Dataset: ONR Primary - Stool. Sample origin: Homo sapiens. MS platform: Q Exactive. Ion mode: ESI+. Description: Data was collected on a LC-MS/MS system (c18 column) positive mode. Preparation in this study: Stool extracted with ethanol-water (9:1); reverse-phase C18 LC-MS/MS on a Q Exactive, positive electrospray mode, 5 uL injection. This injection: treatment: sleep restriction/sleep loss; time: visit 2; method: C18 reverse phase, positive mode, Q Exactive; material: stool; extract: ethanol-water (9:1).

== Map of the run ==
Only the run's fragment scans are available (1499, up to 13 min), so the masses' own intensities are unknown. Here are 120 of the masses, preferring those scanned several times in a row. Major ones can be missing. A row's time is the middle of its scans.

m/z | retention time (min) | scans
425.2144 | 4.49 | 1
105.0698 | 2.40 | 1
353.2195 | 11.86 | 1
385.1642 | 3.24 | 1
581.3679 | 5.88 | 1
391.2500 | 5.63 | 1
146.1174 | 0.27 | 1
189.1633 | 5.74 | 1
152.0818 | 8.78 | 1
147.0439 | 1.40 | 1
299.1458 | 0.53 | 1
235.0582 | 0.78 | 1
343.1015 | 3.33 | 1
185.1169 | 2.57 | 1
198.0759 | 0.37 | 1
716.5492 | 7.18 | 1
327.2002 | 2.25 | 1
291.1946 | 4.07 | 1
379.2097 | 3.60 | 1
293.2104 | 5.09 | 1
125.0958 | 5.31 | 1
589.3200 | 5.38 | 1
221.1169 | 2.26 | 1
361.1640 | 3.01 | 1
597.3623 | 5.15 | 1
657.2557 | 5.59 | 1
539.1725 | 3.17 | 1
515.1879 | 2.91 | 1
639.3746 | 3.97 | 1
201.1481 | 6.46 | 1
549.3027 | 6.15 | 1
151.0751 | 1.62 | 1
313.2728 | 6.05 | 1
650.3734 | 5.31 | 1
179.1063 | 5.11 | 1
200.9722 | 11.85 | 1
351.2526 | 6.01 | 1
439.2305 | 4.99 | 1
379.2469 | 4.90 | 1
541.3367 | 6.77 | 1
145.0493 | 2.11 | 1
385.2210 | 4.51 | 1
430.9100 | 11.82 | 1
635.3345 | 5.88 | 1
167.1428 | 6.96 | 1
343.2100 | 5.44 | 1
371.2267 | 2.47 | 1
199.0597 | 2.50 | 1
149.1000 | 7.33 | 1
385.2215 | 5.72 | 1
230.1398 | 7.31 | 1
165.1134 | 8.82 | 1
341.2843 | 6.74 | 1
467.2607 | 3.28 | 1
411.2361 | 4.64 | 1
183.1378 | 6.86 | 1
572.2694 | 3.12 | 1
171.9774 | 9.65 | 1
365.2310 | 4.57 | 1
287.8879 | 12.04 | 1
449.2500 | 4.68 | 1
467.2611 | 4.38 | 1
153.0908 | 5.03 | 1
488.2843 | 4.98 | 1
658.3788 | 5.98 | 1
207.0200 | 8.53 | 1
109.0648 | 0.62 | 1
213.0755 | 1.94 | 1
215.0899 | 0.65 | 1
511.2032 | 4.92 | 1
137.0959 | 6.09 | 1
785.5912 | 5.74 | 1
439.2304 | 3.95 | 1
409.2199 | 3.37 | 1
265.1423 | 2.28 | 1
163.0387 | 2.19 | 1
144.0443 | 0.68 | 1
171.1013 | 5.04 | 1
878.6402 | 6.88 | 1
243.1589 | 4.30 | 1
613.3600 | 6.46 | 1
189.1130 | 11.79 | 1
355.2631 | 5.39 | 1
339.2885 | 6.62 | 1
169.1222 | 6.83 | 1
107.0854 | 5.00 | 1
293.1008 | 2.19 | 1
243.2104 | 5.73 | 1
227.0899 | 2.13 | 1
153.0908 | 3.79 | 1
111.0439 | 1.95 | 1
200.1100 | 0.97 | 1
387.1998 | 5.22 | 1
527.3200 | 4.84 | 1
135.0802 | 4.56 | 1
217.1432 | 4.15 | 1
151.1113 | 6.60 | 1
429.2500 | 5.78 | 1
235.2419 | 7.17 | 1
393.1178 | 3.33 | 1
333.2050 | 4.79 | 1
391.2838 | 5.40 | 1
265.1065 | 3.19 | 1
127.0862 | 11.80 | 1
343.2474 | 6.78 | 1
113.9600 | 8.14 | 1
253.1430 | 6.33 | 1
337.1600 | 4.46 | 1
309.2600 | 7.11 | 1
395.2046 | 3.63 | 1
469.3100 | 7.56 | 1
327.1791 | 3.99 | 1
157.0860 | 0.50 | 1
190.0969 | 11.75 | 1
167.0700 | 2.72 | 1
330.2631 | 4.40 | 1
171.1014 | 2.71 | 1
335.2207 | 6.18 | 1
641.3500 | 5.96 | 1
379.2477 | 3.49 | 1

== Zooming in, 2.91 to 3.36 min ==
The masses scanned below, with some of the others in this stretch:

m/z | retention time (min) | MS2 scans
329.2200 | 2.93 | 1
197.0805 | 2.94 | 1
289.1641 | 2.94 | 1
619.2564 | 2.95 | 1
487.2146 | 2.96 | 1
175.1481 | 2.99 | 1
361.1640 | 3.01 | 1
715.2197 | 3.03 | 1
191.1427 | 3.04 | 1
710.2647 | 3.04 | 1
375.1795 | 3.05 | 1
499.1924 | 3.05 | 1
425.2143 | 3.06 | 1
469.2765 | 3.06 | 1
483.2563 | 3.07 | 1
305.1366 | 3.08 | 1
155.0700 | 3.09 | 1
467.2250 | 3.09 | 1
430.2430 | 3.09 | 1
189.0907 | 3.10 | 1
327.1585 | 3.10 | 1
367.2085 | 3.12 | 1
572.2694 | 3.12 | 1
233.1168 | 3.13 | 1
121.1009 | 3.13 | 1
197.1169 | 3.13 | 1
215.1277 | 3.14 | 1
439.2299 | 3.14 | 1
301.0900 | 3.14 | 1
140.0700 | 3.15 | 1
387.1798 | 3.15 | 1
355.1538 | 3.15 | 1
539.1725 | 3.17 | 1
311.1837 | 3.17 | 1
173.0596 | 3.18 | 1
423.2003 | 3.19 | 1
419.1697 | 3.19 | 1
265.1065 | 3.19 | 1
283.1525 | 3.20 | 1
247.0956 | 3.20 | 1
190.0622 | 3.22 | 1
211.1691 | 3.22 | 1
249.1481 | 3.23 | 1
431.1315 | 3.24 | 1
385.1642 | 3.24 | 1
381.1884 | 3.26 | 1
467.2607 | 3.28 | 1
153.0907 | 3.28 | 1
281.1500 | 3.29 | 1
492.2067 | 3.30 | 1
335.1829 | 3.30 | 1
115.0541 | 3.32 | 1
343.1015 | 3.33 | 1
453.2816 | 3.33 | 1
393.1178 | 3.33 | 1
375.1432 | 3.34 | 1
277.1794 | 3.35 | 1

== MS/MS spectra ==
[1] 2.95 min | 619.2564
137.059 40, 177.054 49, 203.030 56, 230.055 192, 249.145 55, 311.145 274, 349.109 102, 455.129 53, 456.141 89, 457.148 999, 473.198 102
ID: Composition C26H44NaO15+; not identified further. This scan alone may not settle the call.

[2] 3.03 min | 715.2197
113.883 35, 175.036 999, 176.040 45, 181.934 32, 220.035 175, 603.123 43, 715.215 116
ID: Best ion formula, uncertain: C33H40NaO16+. This scan alone may not settle the call.
Peaks:
m/z 715.215 precursor
m/z 220.035 C9H9NaO5+•
m/z 175.036 C8H8NaO3+

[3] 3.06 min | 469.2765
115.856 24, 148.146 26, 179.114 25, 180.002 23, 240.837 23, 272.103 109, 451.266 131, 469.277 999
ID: [M+H]+ of C21H36N6O6, probably O=C(O)CCCCCNc1nc(NCCCCCC(=O)O)nc(NCCCCCC(=O)O)n1.

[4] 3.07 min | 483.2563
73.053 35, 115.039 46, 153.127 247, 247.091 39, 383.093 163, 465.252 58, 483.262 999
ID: By mass alone: 153.127 C10H17O+, 115.039 C5H7O3+.

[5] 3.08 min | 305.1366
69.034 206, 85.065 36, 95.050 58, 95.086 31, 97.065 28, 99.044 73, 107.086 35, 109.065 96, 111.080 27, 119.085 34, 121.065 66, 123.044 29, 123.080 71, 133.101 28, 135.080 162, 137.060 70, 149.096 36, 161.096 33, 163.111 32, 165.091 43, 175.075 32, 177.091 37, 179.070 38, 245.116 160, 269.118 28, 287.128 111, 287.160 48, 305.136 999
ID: Best ion formula, uncertain: C15H22NaO5+.
Peaks:
m/z 305.136 precursor
m/z 245.116 C15H17O3+
m/z 179.070 C10H11O3+
m/z 177.091 C11H13O2+
m/z 175.075 C11H11O2+
m/z 165.091 C10H13O2+
m/z 163.111 C11H15O+
m/z 161.096 C11H13O+
m/z 149.096 C10H13O+
m/z 137.060 C8H9O2+
m/z 135.080 C9H11O+
m/z 133.101 C10H13+
m/z 123.080 C8H11O+
m/z 123.044 C7H7O2+
m/z 121.065 C8H9O+
m/z 119.085 C9H11+
m/z 111.080 C7H11O+
m/z 109.065 C7H9O+
m/z 107.086 C8H11+
m/z 99.044 C5H7O2+
m/z 97.065 C6H9O+
m/z 95.086 C7H11+
m/z 95.050 C6H7O+
m/z 85.065 C5H9O+
m/z 69.034 C4H5O+

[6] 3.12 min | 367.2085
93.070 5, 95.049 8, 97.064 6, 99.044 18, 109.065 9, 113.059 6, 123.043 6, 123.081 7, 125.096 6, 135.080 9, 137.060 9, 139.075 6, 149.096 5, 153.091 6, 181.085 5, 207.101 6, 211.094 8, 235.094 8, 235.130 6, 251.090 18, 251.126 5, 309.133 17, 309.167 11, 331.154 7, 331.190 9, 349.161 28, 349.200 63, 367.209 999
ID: Likely formula C18H32O6 ([M+Na]+, ion C18H32NaO6+).

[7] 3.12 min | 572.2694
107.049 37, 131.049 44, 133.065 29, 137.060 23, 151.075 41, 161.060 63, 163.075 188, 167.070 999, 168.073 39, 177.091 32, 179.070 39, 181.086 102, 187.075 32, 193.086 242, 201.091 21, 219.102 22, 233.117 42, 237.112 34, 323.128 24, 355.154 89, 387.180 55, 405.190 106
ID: [M+NH4]+ of C27H38O12; a weak lead is Ssioriside, COc1cc(CC(CO)C(COC2OCC(O)C(O)C2O)Cc2cc(OC)c(O)c(OC)c2)cc(OC)c1O or something close to it. Class: Lignan glycosides.
Peaks:
m/z 405.190 C22H29O7+
m/z 233.117 C14H17O3+
m/z 193.086 C11H13O3+
m/z 181.086 C10H13O3+
m/z 167.070 C9H11O3+
m/z 163.075 C10H11O2+
m/z 161.060 C10H9O2+
m/z 151.075 C9H11O2+
m/z 131.049 C9H7O+

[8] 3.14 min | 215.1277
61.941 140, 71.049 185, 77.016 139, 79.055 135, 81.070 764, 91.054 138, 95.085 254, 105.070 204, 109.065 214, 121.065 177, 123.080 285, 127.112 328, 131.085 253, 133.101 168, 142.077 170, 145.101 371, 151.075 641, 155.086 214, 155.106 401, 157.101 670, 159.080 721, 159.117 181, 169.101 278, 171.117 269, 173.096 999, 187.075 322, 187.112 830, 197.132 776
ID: Composition C11H19O4+; not identified further. This ion alone may not settle the call.

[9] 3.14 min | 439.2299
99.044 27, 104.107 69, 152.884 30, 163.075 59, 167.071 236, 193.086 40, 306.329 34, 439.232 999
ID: Best ion formula, uncertain: C21H36NaO8+. This scan alone may not settle the call.
Peaks:
m/z 439.232 precursor
m/z 193.086 C11H13O3+
m/z 167.071 C9H11O3+
m/z 163.075 C10H11O2+
m/z 99.044 C5H7O2+

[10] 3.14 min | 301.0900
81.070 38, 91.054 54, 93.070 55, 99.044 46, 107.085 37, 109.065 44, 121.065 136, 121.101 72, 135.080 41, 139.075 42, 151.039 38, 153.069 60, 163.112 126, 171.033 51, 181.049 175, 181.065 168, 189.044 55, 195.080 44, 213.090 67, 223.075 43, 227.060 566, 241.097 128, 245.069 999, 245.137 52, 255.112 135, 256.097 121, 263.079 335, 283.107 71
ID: By mass alone: 163.112 C11H15O+, 121.101 C9H13+, 121.065 C8H9O+, 93.070 C7H9+, 91.054 C7H7+.

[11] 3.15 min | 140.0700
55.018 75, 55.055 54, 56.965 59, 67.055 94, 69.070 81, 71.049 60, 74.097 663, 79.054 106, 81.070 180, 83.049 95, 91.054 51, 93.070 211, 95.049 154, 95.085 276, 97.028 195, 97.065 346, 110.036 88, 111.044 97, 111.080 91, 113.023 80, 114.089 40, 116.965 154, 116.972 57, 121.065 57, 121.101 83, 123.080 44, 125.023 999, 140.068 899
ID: Losses from the precursor: HNCO to 97.065, CH3NO to 95.049. By mass alone: 111.044 C6H7O2+, 97.065 C6H9O+, 97.028 C5H5O2+, 95.049 C6H7O+, 93.070 C7H9+, 91.054 C7H7+, 83.049 C5H7O+, 81.070 C6H9+, 79.054 C6H7+, 74.097 C4H12N+, 71.049 C4H7O+, 69.070 C5H9+, 67.055 C5H7+, 55.055 C4H7+, 55.018 C3H3O+.

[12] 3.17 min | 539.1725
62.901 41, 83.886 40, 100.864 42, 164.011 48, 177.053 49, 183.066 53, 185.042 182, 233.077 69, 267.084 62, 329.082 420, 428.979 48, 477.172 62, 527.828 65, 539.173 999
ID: Likely formula C23H32O13 ([M+Na]+, ion C23H32NaO13+).

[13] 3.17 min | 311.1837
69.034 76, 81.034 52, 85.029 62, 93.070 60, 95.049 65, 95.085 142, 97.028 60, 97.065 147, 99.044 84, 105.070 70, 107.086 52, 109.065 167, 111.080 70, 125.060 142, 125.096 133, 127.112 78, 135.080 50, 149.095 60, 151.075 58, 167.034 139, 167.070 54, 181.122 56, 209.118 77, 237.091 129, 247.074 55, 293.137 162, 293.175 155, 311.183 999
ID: By mass alone: 151.075 C9H11O2+, 135.080 C9H11O+, 127.112 C8H15O+, 125.096 C8H13O+, 125.060 C7H9O2+, 111.080 C7H11O+, 109.065 C7H9O+, 107.086 C8H11+, 105.070 C8H9+, 99.044 C5H7O2+, 97.065 C6H9O+, 97.028 C5H5O2+, 95.085 C7H11+, 95.049 C6H7O+, 93.070 C7H9+, 85.029 C4H5O2+, 81.034 C5H5O+, 69.034 C4H5O+.

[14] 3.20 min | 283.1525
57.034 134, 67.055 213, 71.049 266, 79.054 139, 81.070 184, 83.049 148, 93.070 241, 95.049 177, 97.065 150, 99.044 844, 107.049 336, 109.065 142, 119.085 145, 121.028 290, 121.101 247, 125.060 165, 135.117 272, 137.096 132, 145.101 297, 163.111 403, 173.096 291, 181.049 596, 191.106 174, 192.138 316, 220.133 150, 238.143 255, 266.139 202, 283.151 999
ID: By mass alone: 163.111 C11H15O+, 145.101 C11H13+, 137.096 C9H13O+, 135.117 C10H15+, 125.060 C7H9O2+, 121.101 C9H13+, 119.085 C9H11+, 109.065 C7H9O+, 107.049 C7H7O+, 99.044 C5H7O2+, 97.065 C6H9O+, 95.049 C6H7O+, 93.070 C7H9+, 83.049 C5H7O+, 81.070 C6H9+, 79.054 C6H7+, 71.049 C4H7O+, 67.055 C5H7+, 57.034 C3H5O+.

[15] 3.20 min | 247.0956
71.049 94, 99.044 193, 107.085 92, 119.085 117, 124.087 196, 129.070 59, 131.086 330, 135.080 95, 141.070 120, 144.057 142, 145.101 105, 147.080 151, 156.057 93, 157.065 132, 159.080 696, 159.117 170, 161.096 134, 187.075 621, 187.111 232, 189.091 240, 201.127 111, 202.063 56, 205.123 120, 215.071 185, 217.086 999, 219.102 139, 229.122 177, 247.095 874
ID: Best ion formula, uncertain: C14H15O4+. This ion alone may not settle the call.
Peaks:
m/z 247.095 precursor
m/z 219.102 C13H15O3+ loss of CO
m/z 217.086 C13H13O3+ loss of CH2O
m/z 215.071 C13H11O3+ loss of CH4O
m/z 189.091 C12H13O2+ loss of C2H2O2
m/z 187.075 C12H11O2+ loss of C2H4O2
m/z 161.096 C11H13O+ loss of C3H2O3
m/z 159.117 C12H15+ loss of C2O4
m/z 159.080 C11H11O+ loss of C3H4O3
m/z 157.065 C11H9O+ loss of C3H6O3
m/z 147.080 C10H11O+
m/z 145.101 C11H13+
m/z 144.057 C10H8O+•
m/z 141.070 C11H9+
m/z 135.080 C9H11O+
m/z 131.086 C10H11+
m/z 129.070 C10H9+
m/z 119.085 C9H11+
m/z 107.085 C8H11+
m/z 99.044 C5H7O2+
m/z 71.049 C4H7O+

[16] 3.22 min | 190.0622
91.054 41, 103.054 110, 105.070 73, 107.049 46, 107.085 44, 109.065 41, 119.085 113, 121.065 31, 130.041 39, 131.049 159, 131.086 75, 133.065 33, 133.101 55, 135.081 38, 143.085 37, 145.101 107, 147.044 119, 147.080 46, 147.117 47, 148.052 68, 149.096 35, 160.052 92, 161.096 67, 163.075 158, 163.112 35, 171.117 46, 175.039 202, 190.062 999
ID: Reads as calcium adduct ion (CaC5H14N2O3+).

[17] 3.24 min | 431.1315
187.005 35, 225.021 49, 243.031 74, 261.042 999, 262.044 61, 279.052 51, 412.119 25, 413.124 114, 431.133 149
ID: Best ion formula, uncertain: C22H23O9+. This scan alone may not settle the call.

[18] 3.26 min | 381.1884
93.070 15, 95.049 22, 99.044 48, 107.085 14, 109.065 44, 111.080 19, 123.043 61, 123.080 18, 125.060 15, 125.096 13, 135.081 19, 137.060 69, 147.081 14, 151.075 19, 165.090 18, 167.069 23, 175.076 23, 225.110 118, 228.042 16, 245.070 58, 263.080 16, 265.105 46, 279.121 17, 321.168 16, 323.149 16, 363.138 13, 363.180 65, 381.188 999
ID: Best ion formula, uncertain: C18H30NaO7+. This scan alone may not settle the call.
Peaks:
m/z 381.188 precursor
m/z 321.168 C16H26NaO5+ loss of C2H4O2
m/z 265.105 C12H18NaO5+
m/z 225.110 C10H18NaO4+
m/z 175.076 C11H11O2+
m/z 167.069 C7H12NaO3+
m/z 165.090 C10H13O2+
m/z 151.075 C9H11O2+
m/z 147.081 C10H11O+
m/z 137.060 C8H9O2+
m/z 135.081 C9H11O+
m/z 125.096 C8H13O+
m/z 125.060 C7H9O2+
m/z 123.080 C8H11O+
m/z 123.043 C7H7O2+
m/z 111.080 C7H11O+
m/z 109.065 C7H9O+
m/z 107.085 C8H11+
m/z 99.044 C5H7O2+
m/z 95.049 C6H7O+
m/z 93.070 C7H9+

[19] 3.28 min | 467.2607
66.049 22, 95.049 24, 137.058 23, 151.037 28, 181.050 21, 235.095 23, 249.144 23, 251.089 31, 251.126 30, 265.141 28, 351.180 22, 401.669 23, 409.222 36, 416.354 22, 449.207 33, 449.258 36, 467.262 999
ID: Best ion formula, uncertain: C23H40NaO8+. This scan alone may not settle the call.

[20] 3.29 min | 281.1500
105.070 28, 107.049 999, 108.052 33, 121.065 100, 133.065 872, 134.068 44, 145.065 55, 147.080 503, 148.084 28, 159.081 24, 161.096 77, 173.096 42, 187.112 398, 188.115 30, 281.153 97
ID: By mass alone: 121.065 C8H9O+, 107.049 C7H7O+. Formula candidates: C14H21N2O4+, score 0.47.

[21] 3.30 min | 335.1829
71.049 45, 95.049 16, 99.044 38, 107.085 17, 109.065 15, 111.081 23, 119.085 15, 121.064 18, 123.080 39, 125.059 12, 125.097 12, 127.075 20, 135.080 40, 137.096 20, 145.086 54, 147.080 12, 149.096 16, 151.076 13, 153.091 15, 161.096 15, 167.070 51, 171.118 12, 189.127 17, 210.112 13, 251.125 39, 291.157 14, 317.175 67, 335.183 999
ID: Likely formula C17H28O5 ([M+Na]+, ion C17H28NaO5+).
Peaks:
m/z 335.183 precursor
m/z 291.157 C15H24NaO4+ loss of C2H4O
m/z 251.125 C12H20NaO4+ loss of C5H8O
m/z 189.127 C13H17O+
m/z 167.070 C9H11O3+
m/z 161.096 C11H13O+
m/z 153.091 C9H13O2+
m/z 151.076 C9H11O2+
m/z 149.096 C10H13O+
m/z 147.080 C10H11O+
m/z 145.086 C7H13O3+
m/z 137.096 C9H13O+
m/z 135.080 C9H11O+
m/z 127.075 C7H11O2+
m/z 125.097 C8H13O+
m/z 125.059 C7H9O2+
m/z 123.080 C8H11O+
m/z 121.064 C8H9O+
m/z 119.085 C9H11+
m/z 111.081 C7H11O+
m/z 109.065 C7H9O+
m/z 107.085 C8H11+
m/z 99.044 C5H7O2+
m/z 95.049 C6H7O+
m/z 71.049 C4H7O+

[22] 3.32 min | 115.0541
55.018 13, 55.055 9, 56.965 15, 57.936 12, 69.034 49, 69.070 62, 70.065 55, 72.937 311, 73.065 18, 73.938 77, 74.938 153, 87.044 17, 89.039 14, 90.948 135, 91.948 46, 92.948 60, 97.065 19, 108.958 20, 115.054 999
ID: Unknown.

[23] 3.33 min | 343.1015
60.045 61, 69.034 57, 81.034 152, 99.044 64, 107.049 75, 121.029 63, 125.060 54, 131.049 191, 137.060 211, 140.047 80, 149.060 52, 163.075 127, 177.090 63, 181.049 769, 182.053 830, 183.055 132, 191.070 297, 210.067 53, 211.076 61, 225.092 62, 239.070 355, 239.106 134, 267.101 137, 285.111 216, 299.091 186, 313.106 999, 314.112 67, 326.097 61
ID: Composition C15H19O9+; not identified further. This scan alone may not settle the call. Much of the strong signal is not assigned to this ion.

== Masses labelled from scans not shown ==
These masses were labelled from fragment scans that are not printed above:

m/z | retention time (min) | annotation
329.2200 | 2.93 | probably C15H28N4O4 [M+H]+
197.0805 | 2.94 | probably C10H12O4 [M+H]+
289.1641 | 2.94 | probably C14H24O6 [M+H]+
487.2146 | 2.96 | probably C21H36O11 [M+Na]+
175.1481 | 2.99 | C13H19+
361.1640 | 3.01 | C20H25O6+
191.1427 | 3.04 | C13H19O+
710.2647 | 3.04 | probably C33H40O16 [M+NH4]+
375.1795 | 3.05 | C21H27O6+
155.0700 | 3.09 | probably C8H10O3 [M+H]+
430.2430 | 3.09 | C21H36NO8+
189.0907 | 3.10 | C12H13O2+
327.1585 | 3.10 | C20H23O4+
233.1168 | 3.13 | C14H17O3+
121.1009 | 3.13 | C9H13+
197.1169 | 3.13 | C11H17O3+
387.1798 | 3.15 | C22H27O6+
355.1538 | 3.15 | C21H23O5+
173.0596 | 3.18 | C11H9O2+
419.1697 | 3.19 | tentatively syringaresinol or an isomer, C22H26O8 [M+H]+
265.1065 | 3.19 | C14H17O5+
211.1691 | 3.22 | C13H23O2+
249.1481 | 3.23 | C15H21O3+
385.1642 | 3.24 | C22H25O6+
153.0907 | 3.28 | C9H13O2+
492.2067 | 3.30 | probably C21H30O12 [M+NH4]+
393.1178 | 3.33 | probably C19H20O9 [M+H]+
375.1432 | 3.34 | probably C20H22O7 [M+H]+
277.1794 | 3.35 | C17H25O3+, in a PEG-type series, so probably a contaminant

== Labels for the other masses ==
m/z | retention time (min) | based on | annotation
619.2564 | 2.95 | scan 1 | probably C26H44NaO15+
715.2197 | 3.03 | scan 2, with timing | probably [M+Na]+ of the molecule that gives 710.2647 (C33H40O16)
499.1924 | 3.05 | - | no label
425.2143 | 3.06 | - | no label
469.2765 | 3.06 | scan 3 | likely O=C(O)CCCCCNc1nc(NCCCCCC(=O)O)nc(NCCCCCC(=O)O)n1, C21H36N6O6 [M+H]+, usually a lab contaminant
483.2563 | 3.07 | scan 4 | no label
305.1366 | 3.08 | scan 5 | tentatively C15H22NaO5+
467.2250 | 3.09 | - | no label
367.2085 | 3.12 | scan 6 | probably C18H32O6 [M+Na]+
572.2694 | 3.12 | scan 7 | tentatively Ssioriside or an isomer, C27H38O12 [M+NH4]+
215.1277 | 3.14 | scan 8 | probably C11H19O4+
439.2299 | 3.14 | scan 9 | tentatively C21H36NaO8+
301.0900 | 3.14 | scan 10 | no label
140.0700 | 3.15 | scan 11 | no label
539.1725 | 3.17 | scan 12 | probably C23H32O13 [M+Na]+
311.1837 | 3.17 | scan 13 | no label
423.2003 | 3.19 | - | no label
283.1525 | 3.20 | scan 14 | no label
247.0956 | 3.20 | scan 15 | tentatively C14H15O4+
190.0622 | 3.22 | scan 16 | probably a calcium adduct ion
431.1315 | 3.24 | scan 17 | tentatively C22H23O9+
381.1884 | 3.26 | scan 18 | tentatively C18H30NaO7+
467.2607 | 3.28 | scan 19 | tentatively C23H40NaO8+
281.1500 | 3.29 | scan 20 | no label
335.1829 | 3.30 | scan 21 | probably C17H28O5 [M+Na]+
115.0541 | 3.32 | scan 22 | no label
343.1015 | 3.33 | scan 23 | probably C15H19O9+ (the spectrum may be mixed)
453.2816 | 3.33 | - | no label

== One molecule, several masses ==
- At 3.04 min, 2 masses probably come from one molecule, C33H40O16: 710.2647 [M+NH4]+ and 715.2197 [M+Na]+.